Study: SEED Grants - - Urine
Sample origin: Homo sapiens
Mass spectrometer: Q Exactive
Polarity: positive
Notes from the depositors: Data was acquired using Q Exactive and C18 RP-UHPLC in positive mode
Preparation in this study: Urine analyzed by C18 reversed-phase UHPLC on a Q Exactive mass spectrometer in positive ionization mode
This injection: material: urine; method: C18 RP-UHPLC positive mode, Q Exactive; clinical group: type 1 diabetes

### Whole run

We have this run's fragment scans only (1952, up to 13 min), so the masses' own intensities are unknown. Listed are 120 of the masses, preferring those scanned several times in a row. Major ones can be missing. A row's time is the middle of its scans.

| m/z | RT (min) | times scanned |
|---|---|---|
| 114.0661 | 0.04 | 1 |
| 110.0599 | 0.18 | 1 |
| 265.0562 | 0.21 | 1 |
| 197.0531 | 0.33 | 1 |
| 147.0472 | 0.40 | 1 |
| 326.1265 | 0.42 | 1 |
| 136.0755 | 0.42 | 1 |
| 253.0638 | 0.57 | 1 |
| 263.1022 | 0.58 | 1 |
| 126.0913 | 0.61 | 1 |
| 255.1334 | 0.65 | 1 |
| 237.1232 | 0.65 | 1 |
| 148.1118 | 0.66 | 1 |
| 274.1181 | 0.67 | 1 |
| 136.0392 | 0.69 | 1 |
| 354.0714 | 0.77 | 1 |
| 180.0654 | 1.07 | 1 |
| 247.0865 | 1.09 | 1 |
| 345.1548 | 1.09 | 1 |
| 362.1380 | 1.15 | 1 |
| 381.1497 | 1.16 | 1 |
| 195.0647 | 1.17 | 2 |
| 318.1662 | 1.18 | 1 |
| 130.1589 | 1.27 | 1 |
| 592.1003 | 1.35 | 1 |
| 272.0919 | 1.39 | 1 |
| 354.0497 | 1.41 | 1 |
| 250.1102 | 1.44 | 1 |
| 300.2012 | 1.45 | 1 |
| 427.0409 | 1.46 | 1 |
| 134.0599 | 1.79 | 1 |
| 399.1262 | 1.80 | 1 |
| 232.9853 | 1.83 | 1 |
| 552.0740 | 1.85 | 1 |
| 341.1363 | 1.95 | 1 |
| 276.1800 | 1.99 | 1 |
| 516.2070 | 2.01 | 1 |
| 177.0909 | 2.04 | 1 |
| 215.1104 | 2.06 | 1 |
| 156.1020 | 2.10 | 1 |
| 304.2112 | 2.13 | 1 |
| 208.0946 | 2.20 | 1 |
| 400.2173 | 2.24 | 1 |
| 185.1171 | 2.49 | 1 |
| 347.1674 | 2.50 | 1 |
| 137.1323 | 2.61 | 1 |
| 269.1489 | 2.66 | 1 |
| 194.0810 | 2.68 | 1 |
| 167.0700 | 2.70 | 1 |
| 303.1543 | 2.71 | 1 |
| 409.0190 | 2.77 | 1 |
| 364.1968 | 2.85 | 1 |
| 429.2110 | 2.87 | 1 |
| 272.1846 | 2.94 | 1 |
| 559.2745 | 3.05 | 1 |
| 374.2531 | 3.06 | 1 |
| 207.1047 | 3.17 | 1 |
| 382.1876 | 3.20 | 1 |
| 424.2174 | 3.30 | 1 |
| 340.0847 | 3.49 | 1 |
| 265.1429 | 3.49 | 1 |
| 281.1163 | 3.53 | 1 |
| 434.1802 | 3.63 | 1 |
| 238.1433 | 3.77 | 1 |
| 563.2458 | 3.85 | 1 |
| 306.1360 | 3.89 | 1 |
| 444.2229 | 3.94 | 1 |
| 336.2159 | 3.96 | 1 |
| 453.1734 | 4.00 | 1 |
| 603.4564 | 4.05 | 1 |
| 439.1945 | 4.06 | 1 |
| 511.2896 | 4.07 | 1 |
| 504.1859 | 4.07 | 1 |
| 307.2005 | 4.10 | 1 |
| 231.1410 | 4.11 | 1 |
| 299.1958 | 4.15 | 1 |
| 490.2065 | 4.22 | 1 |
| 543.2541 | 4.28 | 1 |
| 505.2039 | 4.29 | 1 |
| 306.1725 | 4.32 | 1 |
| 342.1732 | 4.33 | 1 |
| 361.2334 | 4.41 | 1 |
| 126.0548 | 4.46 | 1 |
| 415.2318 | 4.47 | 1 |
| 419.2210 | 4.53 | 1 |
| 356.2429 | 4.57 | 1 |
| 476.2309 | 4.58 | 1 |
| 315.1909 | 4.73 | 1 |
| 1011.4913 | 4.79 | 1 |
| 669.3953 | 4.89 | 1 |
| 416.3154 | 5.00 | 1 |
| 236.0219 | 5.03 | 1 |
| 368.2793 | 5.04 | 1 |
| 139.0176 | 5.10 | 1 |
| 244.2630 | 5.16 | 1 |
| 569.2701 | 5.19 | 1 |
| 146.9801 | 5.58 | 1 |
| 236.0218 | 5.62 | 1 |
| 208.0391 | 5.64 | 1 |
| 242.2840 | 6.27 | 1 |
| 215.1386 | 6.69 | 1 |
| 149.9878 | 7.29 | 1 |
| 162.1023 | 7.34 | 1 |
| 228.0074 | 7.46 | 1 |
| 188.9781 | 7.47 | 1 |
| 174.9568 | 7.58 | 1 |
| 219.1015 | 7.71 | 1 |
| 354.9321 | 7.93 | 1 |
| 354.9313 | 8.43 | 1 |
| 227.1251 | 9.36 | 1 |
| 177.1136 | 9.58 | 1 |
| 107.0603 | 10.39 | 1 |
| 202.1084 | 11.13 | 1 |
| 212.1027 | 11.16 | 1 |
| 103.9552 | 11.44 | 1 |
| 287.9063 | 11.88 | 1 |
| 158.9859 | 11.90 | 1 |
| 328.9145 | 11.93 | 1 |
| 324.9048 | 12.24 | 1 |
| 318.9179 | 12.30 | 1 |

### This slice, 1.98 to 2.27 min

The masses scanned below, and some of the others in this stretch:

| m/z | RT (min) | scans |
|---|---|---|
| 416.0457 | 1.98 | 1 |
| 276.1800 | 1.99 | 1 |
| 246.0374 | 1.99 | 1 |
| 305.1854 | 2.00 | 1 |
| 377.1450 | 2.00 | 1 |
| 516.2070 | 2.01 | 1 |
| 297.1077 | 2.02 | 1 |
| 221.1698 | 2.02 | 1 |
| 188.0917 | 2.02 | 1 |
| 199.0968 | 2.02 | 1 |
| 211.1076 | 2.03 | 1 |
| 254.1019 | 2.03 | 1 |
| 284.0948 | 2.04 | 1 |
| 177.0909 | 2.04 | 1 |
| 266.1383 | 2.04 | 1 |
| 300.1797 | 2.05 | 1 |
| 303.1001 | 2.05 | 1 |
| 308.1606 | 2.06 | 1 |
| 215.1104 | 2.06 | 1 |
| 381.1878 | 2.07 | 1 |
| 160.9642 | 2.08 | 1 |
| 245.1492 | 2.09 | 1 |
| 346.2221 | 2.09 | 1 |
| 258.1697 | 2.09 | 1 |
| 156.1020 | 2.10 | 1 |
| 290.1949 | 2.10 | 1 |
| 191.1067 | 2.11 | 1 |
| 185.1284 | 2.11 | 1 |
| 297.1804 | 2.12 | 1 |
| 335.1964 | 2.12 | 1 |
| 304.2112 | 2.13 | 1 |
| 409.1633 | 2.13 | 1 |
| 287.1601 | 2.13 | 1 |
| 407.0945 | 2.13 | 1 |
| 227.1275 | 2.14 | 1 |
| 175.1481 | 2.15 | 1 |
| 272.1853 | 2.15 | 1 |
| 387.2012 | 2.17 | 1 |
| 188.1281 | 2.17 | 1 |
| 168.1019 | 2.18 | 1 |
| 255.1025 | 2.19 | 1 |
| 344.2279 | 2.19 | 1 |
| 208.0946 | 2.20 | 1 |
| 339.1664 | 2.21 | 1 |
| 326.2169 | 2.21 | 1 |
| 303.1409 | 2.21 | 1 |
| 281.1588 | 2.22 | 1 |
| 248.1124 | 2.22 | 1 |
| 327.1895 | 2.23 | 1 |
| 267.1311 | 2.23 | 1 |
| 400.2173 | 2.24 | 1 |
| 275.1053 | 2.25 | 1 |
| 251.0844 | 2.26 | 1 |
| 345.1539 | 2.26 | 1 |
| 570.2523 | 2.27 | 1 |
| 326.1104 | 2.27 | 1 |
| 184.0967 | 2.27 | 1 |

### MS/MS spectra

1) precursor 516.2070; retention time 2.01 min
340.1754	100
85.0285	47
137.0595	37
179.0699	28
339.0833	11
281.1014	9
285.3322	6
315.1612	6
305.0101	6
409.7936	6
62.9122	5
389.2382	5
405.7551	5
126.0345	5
Ion C23H34NO12+, likely [M+H]+ of C23H33NO12; structure open.
Ranked candidates for C23H33NO12 [M+H]+: COc1cc(CCC(=O)OC(CC(=O)[O-])C[N+](C)(C)C)ccc1OC1OC(C(=O)O)C(O)C(O)C1O (in silico): 0.15 | none of these: 0.85
Peak formulas, by exact mass: m/z 85.0285 C4H5O2+ | m/z 137.0595 C8H9O2+ | m/z 179.0699 C10H11O3+ | m/z 281.1014 C14H17O6+ | m/z 340.1754 C17H26NO6+

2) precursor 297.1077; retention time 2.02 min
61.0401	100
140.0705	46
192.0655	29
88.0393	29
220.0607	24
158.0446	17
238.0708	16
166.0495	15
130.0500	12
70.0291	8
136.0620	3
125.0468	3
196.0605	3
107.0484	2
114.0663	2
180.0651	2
Ion C13H17N2O6+, likely [M+H]+ of C13H16N2O6; structure open.
Peak formulas, by exact mass: m/z 70.0291 C3H4NO+ | m/z 88.0393 C3H6NO2+ | m/z 130.0500 C5H8NO3+ | m/z 140.0705 C7H10NO2+ | m/z 158.0446 C6H8NO4+ | m/z 166.0495 C8H8NO3+ | m/z 192.0655 C10H10NO3+ | m/z 220.0607 C11H10NO4+ (C2H7NO2 lost) | m/z 238.0708 C11H12NO5+ (C2H5NO lost)

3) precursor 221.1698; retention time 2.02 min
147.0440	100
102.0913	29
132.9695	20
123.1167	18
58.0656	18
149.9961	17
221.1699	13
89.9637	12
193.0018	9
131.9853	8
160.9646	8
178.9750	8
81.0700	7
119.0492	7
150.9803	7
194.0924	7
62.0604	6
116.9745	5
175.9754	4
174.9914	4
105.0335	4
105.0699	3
Low-mass fragments fit 102.0913 C5H12NO+, 62.0604 C2H8NO+, 58.0656 C3H8N+.

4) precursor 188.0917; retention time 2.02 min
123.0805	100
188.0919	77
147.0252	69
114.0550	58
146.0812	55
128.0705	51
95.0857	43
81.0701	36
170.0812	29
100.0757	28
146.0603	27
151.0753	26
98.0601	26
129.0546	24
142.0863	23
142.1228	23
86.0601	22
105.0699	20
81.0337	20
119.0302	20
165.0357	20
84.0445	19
Ion C8H14NO4+, likely [M+H]+ of C8H13NO4; structure open.
Peak formulas, by exact mass: m/z 81.0337 C5H5O+ | m/z 81.0701 C6H9+ | m/z 84.0445 C4H6NO+ | m/z 86.0601 C4H8NO+ | m/z 95.0857 C7H11+ (CH3NO4 lost) | m/z 98.0601 C5H8NO+ (C3H6O3 lost) | m/z 100.0757 C5H10NO+ (C3H4O3 lost) | m/z 114.0550 C5H8NO2+ (C3H6O2 lost) | m/z 128.0705 C6H10NO2+ (C2H4O2 lost) | m/z 129.0546 C6H9O3+ (C2H5NO lost) | m/z 142.0863 C7H12NO2+ (CH2O2 lost) | m/z 146.0812 C6H12NO3+ (C2H2O lost) | m/z 170.0812 C8H12NO3+ (H2O lost) | m/z 188.0919 C8H14NO4+ (precursor)

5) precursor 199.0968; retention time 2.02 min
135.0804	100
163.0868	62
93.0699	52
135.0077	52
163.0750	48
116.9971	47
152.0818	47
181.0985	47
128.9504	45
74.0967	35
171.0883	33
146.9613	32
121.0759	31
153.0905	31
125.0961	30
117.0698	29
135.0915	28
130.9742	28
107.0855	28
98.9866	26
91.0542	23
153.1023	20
Mass differences fit 2 H2O to 163.0750, CH2O2 to 153.0905, CH2O2 + H2O to 135.0804, C2H2O3 to 125.0961. Low-mass fragments fit 153.1023 C8H13N2O+, 152.0818 C7H10N3O+, 135.0915 C8H11N2+, 135.0804 C9H11O+, 125.0961 C8H13O+, 121.0759 C7H9N2+, 107.0855 C8H11+, 93.0699 C7H9+, 91.0542 C7H7+. Possible markers: 91.0542 (benzyl or tropylium).

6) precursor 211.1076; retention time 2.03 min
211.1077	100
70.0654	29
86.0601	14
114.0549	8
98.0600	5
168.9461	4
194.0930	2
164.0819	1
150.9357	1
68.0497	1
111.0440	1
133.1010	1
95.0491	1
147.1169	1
[M+H]+ of C10H14N2O3; a weak lead is Cyclic-Pro-hyp, O=C1C2CC(O)CN2C(=O)C2CCCN12 or something close to it. Likely class: Carboxylic acids and derivatives.
Peak formulas, by exact mass: m/z 70.0654 C4H8N+ | m/z 86.0601 C4H8NO+ | m/z 98.0600 C5H8NO+ | m/z 114.0549 C5H8NO2+ (C5H7NO lost) | m/z 211.1077 C10H15N2O3+ (precursor)

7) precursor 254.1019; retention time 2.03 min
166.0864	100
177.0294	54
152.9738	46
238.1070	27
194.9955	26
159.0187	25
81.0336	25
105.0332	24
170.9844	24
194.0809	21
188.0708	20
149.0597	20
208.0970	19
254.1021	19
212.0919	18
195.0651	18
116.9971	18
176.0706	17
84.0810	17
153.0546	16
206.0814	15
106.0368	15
Ion C12H16NO5+, likely [M+H]+ of C12H15NO5; structure open.
Ranked candidates for C12H15NO5 [M+H]+: N-Acetylvanilalanine, COc1cc(CC(NC(C)=O)C(=O)O)ccc1O: 0.38 | 2-acetamido-3-(3-hydroxy-4-methoxyphenyl)propanoic acid, COc1ccc(CC(NC(C)=O)C(=O)O)cc1O: 0.06 | 2-acetamido-3-(2-hydroxy-5-methoxyphenyl)propanoic acid, COc1ccc(O)c(CC(NC(C)=O)C(=O)O)c1: 0.05 | none of these: 0.51
Peak formulas, by exact mass: m/z 81.0336 C5H5O+ | m/z 84.0810 C5H10N+ | m/z 105.0332 C7H5O+ | m/z 149.0597 C9H9O2+ | m/z 153.0546 C8H9O3+ | m/z 166.0864 C9H12NO2+ (C3H4O3 lost) | m/z 176.0706 C10H10NO2+ (C2H6O3 lost) | m/z 188.0708 C11H10NO2+ | m/z 194.0809 C10H12NO3+ (C2H4O2 lost) | m/z 195.0651 C10H11O4+ (C2H5NO lost) | m/z 206.0814 C11H12NO3+ (CH4O2 lost) | m/z 208.0970 C11H14NO3+ (CH2O2 lost) | m/z 212.0919 C10H14NO4+ (C2H2O lost) | m/z 254.1021 C12H16NO5+ (precursor)

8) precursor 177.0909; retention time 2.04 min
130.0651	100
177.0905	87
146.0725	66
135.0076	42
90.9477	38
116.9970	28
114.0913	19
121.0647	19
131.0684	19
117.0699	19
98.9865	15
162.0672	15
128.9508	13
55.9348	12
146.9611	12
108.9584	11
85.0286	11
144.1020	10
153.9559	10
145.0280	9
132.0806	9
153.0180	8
Best ion formula, uncertain: C11H13O2+. Much of the strong signal is not assigned to this ion.

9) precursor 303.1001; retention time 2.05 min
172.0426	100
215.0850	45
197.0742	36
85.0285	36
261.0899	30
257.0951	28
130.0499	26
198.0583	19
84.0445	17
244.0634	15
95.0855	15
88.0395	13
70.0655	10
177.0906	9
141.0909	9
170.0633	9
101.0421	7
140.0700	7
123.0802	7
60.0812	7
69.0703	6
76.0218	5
Ion C12H19N2O5S+, likely [M+H]+ of C12H18N2O5S; structure open.
Peak formulas, by exact mass: m/z 60.0812 C3H10N+ | m/z 69.0703 C5H9+ | m/z 70.0655 C4H8N+ | m/z 76.0218 C2H6NS+ | m/z 84.0445 C4H6NO+ | m/z 85.0285 C4H5O2+ | m/z 88.0395 C3H6NO2+ | m/z 95.0855 C7H11+ | m/z 101.0421 C5H9S+ | m/z 123.0802 C8H11O+ | m/z 130.0499 C5H8NO3+ | m/z 140.0700 C7H10NO2+ | m/z 141.0909 C8H13O2+ | m/z 170.0633 C8H12NOS+ | m/z 172.0426 C7H10NO2S+ | m/z 177.0906 C11H13O2+ | m/z 197.0742 C9H13N2OS+ | m/z 198.0583 C9H12NO2S+ | m/z 215.0850 C9H15N2O2S+ (C3H4O3 lost) | m/z 244.0634 C10H14NO4S+ (C2H5NO lost) | m/z 257.0951 C11H17N2O3S+ (CH2O2 lost) | m/z 261.0899 C10H17N2O4S+ (C2H2O lost)

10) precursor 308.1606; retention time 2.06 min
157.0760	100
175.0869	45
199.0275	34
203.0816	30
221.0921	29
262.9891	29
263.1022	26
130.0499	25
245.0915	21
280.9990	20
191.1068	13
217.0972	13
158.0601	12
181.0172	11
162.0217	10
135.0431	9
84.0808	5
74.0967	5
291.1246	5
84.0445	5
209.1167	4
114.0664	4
Mass differences fit C2H7N to 263.1022, C3H9NO2 to 217.0972. Low-mass fragments fit 157.0760 C10H9N2+, 130.0499 C5H8NO3+, 84.0808 C5H10N+.

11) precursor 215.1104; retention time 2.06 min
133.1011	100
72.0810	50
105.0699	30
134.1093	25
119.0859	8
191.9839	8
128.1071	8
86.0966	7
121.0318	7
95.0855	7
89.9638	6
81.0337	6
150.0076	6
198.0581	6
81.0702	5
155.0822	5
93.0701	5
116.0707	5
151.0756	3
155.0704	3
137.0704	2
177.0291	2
Low-mass fragments fit 95.0855 C7H11+, 81.0702 C6H9+, 81.0337 C5H5O+.

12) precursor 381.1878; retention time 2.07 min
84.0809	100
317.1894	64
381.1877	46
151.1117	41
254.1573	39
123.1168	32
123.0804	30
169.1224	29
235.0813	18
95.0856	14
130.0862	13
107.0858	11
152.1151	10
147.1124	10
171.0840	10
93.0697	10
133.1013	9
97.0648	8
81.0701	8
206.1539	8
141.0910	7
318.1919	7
Low-mass fragments fit 169.1224 C10H17O2+, 151.1117 C10H15O+, 147.1124 C6H15N2O2+, 141.0910 C8H13O2+, 133.1013 C10H13+, 130.0862 C6H12NO2+, 123.1168 C9H15+, 123.0804 C8H11O+, 107.0858 C8H11+, 97.0648 C6H9O+, 95.0856 C7H11+, 93.0697 C7H9+, 84.0809 C5H10N+, 81.0701 C6H9+. Possible markers: 84.0809 (lysine or pipecolate immonium). Tentative formulas, best first: C16H33N2O4S2+ 0.19.

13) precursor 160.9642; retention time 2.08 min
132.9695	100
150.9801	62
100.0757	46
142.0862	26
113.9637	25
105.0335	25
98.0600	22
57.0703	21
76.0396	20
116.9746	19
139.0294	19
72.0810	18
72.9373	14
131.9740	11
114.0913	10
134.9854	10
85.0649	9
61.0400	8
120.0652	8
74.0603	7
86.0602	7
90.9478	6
Mass differences fit CO to 132.9695, CO2 to 116.9746.

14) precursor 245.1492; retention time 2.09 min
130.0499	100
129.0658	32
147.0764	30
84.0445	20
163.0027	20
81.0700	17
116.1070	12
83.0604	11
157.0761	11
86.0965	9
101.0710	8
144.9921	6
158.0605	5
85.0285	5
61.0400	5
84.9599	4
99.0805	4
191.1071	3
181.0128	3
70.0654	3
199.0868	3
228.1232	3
[M+H]+ of C11H20N2O4; best candidate, uncertain: isocaproylglutamine, CC(C)CCC(=O)NC(CCC(N)=O)C(=O)O. Likely class: Carboxylic acids and derivatives.
Ranked candidates for C11H20N2O4 [M+H]+: isocaproylglutamine, CC(C)CCC(=O)NC(CCC(N)=O)C(=O)O: 0.62 | hexanoylglutamine, CCCCCC(=O)NC(CCC(N)=O)C(=O)O: 0.17 | none of these: 0.21
Peak formulas, by exact mass: m/z 81.0700 C6H9+ | m/z 83.0604 C4H7N2+ | m/z 84.0445 C4H6NO+ | m/z 85.0285 C4H5O2+ | m/z 86.0965 C5H12N+ | m/z 99.0805 C6H11O+ | m/z 101.0710 C4H9N2O+ | m/z 116.1070 C6H14NO+ | m/z 129.0658 C5H9N2O2+ | m/z 130.0499 C5H8NO3+ | m/z 147.0764 C5H11N2O3+ (C6H10O lost) | m/z 157.0761 C10H9N2+

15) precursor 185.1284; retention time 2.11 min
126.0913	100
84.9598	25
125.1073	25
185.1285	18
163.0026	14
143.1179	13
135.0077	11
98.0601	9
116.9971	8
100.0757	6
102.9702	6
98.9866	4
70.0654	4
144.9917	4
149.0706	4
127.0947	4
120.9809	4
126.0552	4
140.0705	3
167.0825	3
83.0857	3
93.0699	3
Ion C9H17N2O2+, likely [M+H]+ of C9H16N2O2; structure open.
Ranked candidates for C9H16N2O2 [M+H]+: N-[3-(2-oxopyrrolidin-1-yl)propyl]acetamide, CC(=O)NCCCN1CCCC1=O: 0.46 | none of these: 0.54
Peak formulas, by exact mass: m/z 70.0654 C4H8N+ | m/z 98.0601 C5H8NO+ (C4H9NO lost) | m/z 100.0757 C5H10NO+ (C4H7NO lost) | m/z 125.1073 C7H13N2+ (C2H4O2 lost) | m/z 126.0913 C7H12NO+ (C2H5NO lost) | m/z 143.1179 C7H15N2O+ (C2H2O lost) | m/z 185.1285 C9H17N2O2+ (precursor)

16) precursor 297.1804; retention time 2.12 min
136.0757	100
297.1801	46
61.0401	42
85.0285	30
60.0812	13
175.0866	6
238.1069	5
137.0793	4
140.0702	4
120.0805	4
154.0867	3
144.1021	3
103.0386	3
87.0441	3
Tentative formulas, best first: C15H25N2O4+ 0.60. Top candidate: [M+H]+ of C15H24N2O4. Assuming C15H25N2O4+: fragment formulas: 238.1069 C12H16NO4+, 136.0757 C8H10NO+, 85.0285 C4H5O2+, 60.0812 C3H10N+.

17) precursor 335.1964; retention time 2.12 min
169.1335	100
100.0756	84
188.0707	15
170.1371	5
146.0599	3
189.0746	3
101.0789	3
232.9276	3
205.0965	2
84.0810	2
Ion C18H27N2O4+, likely [M+H]+ of C18H26N2O4; structure open.
Peak formulas, by exact mass: m/z 100.0756 C5H10NO+ | m/z 169.1335 C9H17N2O+ | m/z 188.0707 C11H10NO2+

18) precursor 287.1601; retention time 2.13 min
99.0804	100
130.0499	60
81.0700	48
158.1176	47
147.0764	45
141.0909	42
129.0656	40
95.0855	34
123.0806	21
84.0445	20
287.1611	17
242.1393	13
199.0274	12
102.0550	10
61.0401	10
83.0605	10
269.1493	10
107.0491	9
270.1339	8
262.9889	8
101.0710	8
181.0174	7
Ion C13H23N2O5+, likely [M+H]+ of C13H22N2O5; structure open.
Peak formulas, by exact mass: m/z 81.0700 C6H9+ | m/z 83.0605 C4H7N2+ | m/z 84.0445 C4H6NO+ | m/z 95.0855 C7H11+ | m/z 99.0804 C6H11O+ | m/z 101.0710 C4H9N2O+ | m/z 102.0550 C4H8NO2+ | m/z 107.0491 C7H7O+ | m/z 123.0806 C8H11O+ | m/z 129.0656 C5H9N2O2+ | m/z 130.0499 C5H8NO3+ | m/z 141.0909 C8H13O2+ | m/z 147.0764 C5H11N2O3+ | m/z 158.1176 C8H16NO2+ | m/z 242.1393 C12H20NO4+ (CH3NO lost) | m/z 269.1493 C13H21N2O4+ (H2O lost) | m/z 270.1339 C13H20NO5+ (NH3 lost) | m/z 287.1611 C13H23N2O5+ (precursor)

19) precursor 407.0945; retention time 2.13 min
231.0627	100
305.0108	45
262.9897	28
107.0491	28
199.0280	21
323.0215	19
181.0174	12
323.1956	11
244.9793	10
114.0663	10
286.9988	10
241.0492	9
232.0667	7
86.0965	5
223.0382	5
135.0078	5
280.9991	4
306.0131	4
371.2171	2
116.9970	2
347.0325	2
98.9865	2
Ion C17H20NaO10+, likely [M+Na]+ of C17H20O10; structure open.

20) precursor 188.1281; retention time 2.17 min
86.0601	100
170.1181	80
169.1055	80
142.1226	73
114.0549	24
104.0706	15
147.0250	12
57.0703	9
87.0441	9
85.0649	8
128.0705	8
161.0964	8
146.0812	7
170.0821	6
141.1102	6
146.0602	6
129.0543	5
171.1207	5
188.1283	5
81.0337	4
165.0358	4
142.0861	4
Ion C9H18NO3+, likely [M+H]+ of C9H17NO3; structure open.
Peak formulas, by exact mass: m/z 57.0703 C4H9+ | m/z 81.0337 C5H5O+ | m/z 85.0649 C5H9O+ | m/z 86.0601 C4H8NO+ | m/z 87.0441 C4H7O2+ | m/z 104.0706 C4H10NO2+ (C5H8O lost) | m/z 114.0549 C5H8NO2+ (C4H10O lost) | m/z 128.0705 C6H10NO2+ (C3H8O lost) | m/z 129.0543 C6H9O3+ (C3H9N lost) | m/z 142.0861 C7H12NO2+ (C2H6O lost) | m/z 142.1226 C8H16NO+ (CH2O2 lost) | m/z 146.0812 C6H12NO3+ (C3H6 lost) | m/z 170.1181 C9H16NO2+ (H2O lost) | m/z 188.1283 C9H18NO3+ (precursor)

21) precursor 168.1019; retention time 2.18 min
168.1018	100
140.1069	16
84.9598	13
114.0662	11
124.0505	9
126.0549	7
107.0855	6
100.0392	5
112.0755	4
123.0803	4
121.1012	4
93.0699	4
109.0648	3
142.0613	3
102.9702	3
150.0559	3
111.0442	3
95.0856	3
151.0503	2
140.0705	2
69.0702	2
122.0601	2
Ion formula C9H14NO2+; adduct and structure open.
Ranked candidates for C9H13NO2 [M+H]+: Ethinamate, C#CC1(OC(N)=O)CCCCC1: 0.34 | Azaspirodecanedione, O=C1CC2(CCCC2)CC(=O)N1: 0.11 | none of these: 0.55
Peak formulas, by exact mass: m/z 69.0702 C5H9+ (C4H5NO2 lost) | m/z 93.0699 C7H9+ (C2H5NO2 lost) | m/z 95.0856 C7H11+ (C2H3NO2 lost) | m/z 100.0392 C4H6NO2+ (C5H8 lost) | m/z 107.0855 C8H11+ (CH3NO2 lost) | m/z 109.0648 C7H9O+ (C2H5NO lost) | m/z 111.0442 C6H7O2+ (C3H7N lost) | m/z 112.0755 C6H10NO+ (C3H4O lost) | m/z 122.0601 C7H8NO+ (C2H6O lost) | m/z 123.0803 C8H11O+ (CH3NO lost) | m/z 126.0549 C6H8NO2+ (C3H6 lost) | m/z 140.0705 C7H10NO2+ (C2H4 lost) | m/z 140.1069 C8H14NO+ (CO lost) | m/z 168.1018 C9H14NO2+ (precursor)

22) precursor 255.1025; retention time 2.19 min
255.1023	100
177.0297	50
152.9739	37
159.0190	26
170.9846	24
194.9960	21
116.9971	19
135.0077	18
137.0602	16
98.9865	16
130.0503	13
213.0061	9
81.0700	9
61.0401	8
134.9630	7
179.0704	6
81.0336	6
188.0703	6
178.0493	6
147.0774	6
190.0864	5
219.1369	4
Likely calcium adduct ion: CaC7H22N3O2Cl+.

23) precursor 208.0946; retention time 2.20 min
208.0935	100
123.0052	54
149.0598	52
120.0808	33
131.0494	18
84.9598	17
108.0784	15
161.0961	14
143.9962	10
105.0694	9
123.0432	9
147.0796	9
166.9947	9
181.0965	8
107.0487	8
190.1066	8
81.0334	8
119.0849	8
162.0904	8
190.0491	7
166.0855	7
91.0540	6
Ion formula C9H15NNaO3+; adduct and structure open. Another ion of the same compound would help confirm this.
Peak formulas, by exact mass: m/z 81.0334 C5H5O+ | m/z 91.0540 C7H7+ | m/z 105.0694 C8H9+ | m/z 107.0487 C7H7O+ | m/z 108.0784 C5H11NNa+ | m/z 119.0849 C9H11+ | m/z 120.0808 C8H10N+ | m/z 123.0052 C4H4NaO3+ (C5H11N lost) | m/z 123.0432 C7H7O2+ | m/z 131.0494 C9H7O+ | m/z 149.0598 C9H9O2+ | m/z 166.0855 C9H12NO2+ | m/z 208.0935 C9H15NNaO3+ (precursor)

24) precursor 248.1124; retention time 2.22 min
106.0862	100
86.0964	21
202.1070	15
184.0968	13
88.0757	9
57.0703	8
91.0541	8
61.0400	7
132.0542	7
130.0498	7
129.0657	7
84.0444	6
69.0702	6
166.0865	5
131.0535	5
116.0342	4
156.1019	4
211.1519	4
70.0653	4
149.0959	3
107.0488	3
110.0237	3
Ion C10H18NO6+, likely [M+H]+ of C10H17NO6; structure open. Likely class: Carboxylic acids and derivatives.
Peak formulas, by exact mass: m/z 57.0703 C4H9+ | m/z 69.0702 C5H9+ | m/z 84.0444 C4H6NO+ | m/z 86.0964 C5H12N+ | m/z 88.0757 C4H10NO+ | m/z 91.0541 C7H7+ | m/z 106.0862 C4H12NO2+ | m/z 116.0342 C4H6NO3+ | m/z 130.0498 C5H8NO3+ | m/z 166.0865 C9H12NO2+ | m/z 184.0968 C9H14NO3+ (CH2O2 + H2O lost) | m/z 202.1070 C9H16NO4+ (CH2O2 lost)

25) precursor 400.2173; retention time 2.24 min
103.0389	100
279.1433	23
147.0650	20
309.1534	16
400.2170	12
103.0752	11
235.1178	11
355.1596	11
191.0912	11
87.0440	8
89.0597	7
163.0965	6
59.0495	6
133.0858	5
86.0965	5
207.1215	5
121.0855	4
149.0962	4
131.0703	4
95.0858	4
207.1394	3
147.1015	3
Ion C16H34NO10+, likely [M+NH4]+ of C16H30O10; structure open.
Ranked candidates for C16H30O10 [M+NH4]+: COC(=O)CCOCCOCCOCCOCCOCCOCC(=O)O: 0.14 | CCOC(=O)COCCOCCOCCOCCOCCOCC(=O)O (in silico): 0.11 | none of these: 0.75
Peak formulas, by exact mass: m/z 59.0495 C3H7O+ | m/z 87.0440 C4H7O2+ | m/z 89.0597 C4H9O2+ | m/z 103.0389 C4H7O3+ | m/z 103.0752 C5H11O2+ | m/z 121.0855 C5H13O3+ | m/z 133.0858 C6H13O3+ | m/z 147.0650 C6H11O4+ | m/z 149.0962 C10H13O+ | m/z 163.0965 C7H15O4+ | m/z 191.0912 C8H15O5+ | m/z 235.1178 C10H19O6+ | m/z 279.1433 C12H23O7+ | m/z 309.1534 C13H25O8+ (C3H9NO2 lost) | m/z 355.1596 C14H27O10+ (C2H7N lost) | m/z 400.2170 C16H34NO10+ (precursor)

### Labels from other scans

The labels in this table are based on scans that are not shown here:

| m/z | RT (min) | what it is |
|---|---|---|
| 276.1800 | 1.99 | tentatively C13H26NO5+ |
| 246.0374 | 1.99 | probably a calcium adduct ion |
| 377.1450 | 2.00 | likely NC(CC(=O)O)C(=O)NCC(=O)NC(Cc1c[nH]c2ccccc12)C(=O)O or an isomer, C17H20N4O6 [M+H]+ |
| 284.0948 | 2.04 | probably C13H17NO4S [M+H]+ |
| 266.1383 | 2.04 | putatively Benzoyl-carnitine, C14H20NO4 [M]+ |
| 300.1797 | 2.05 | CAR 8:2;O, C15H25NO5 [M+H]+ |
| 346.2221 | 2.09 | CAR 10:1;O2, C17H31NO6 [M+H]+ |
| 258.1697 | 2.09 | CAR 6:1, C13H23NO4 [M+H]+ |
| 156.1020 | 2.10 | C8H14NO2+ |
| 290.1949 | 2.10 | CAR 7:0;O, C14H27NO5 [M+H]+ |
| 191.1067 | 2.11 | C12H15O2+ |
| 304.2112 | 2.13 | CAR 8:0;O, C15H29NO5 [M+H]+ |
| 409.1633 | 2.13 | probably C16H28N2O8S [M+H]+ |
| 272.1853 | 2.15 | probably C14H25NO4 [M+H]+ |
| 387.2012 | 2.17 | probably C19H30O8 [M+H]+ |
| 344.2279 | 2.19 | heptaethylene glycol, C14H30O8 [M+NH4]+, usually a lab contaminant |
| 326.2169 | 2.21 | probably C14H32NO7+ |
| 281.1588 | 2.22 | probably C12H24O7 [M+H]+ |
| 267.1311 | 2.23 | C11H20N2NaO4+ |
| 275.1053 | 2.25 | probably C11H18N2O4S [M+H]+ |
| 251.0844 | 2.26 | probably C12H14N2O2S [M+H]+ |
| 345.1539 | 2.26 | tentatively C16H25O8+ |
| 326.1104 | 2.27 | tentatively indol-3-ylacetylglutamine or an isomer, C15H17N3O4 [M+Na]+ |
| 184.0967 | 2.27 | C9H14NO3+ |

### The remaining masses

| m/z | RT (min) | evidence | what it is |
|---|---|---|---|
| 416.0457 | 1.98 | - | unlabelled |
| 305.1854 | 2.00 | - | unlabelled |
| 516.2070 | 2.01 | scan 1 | probably C23H33NO12 [M+H]+ |
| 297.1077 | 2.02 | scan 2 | probably C13H16N2O6 [M+H]+ |
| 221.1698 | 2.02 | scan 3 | unlabelled |
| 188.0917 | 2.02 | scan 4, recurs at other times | probably C8H13NO4 [M+H]+ (perhaps background, or a peak's tail) |
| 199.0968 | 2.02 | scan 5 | unlabelled |
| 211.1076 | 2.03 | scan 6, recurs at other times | tentatively Cyclic-Pro-hyp or an isomer, C10H14N2O3 [M+H]+ (perhaps background, or a peak's tail) |
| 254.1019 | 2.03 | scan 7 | probably C12H15NO5 [M+H]+ |
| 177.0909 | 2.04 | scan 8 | tentatively C11H13O2+ (the spectrum may be mixed) |
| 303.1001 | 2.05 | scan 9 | probably C12H18N2O5S [M+H]+ |
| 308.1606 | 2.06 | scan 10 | unlabelled |
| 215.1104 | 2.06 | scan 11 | unlabelled |
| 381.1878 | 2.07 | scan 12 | unlabelled |
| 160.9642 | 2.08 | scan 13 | unlabelled |
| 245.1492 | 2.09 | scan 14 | tentatively isocaproylglutamine, C11H20N2O4 [M+H]+ |
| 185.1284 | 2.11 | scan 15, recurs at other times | probably C9H16N2O2 [M+H]+ (perhaps background, or a peak's tail) |
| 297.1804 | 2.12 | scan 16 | unlabelled |
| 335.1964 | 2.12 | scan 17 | probably C18H26N2O4 [M+H]+ |
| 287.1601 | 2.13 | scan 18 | probably C13H22N2O5 [M+H]+ |
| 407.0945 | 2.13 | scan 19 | probably C17H20O10 [M+Na]+ |
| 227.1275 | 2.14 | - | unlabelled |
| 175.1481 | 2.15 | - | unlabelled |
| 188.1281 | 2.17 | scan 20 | probably C9H17NO3 [M+H]+ |
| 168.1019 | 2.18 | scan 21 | C9H14NO2+ |
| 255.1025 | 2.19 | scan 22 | probably a calcium adduct ion |
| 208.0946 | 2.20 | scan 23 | probably C9H15NNaO3+ |
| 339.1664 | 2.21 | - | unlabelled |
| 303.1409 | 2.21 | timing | probably [M+Na]+ of the molecule that gives 281.1588 (C12H24O7) |
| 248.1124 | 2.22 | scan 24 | probably C10H17NO6 [M+H]+ |
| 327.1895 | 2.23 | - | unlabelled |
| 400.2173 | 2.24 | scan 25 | probably C16H30O10 [M+NH4]+ |
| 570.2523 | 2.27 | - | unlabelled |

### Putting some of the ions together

- At 2.22 min, 2 masses probably come from one molecule, C12H24O7: 281.1588 [M+H]+ and 303.1409 [M+Na]+.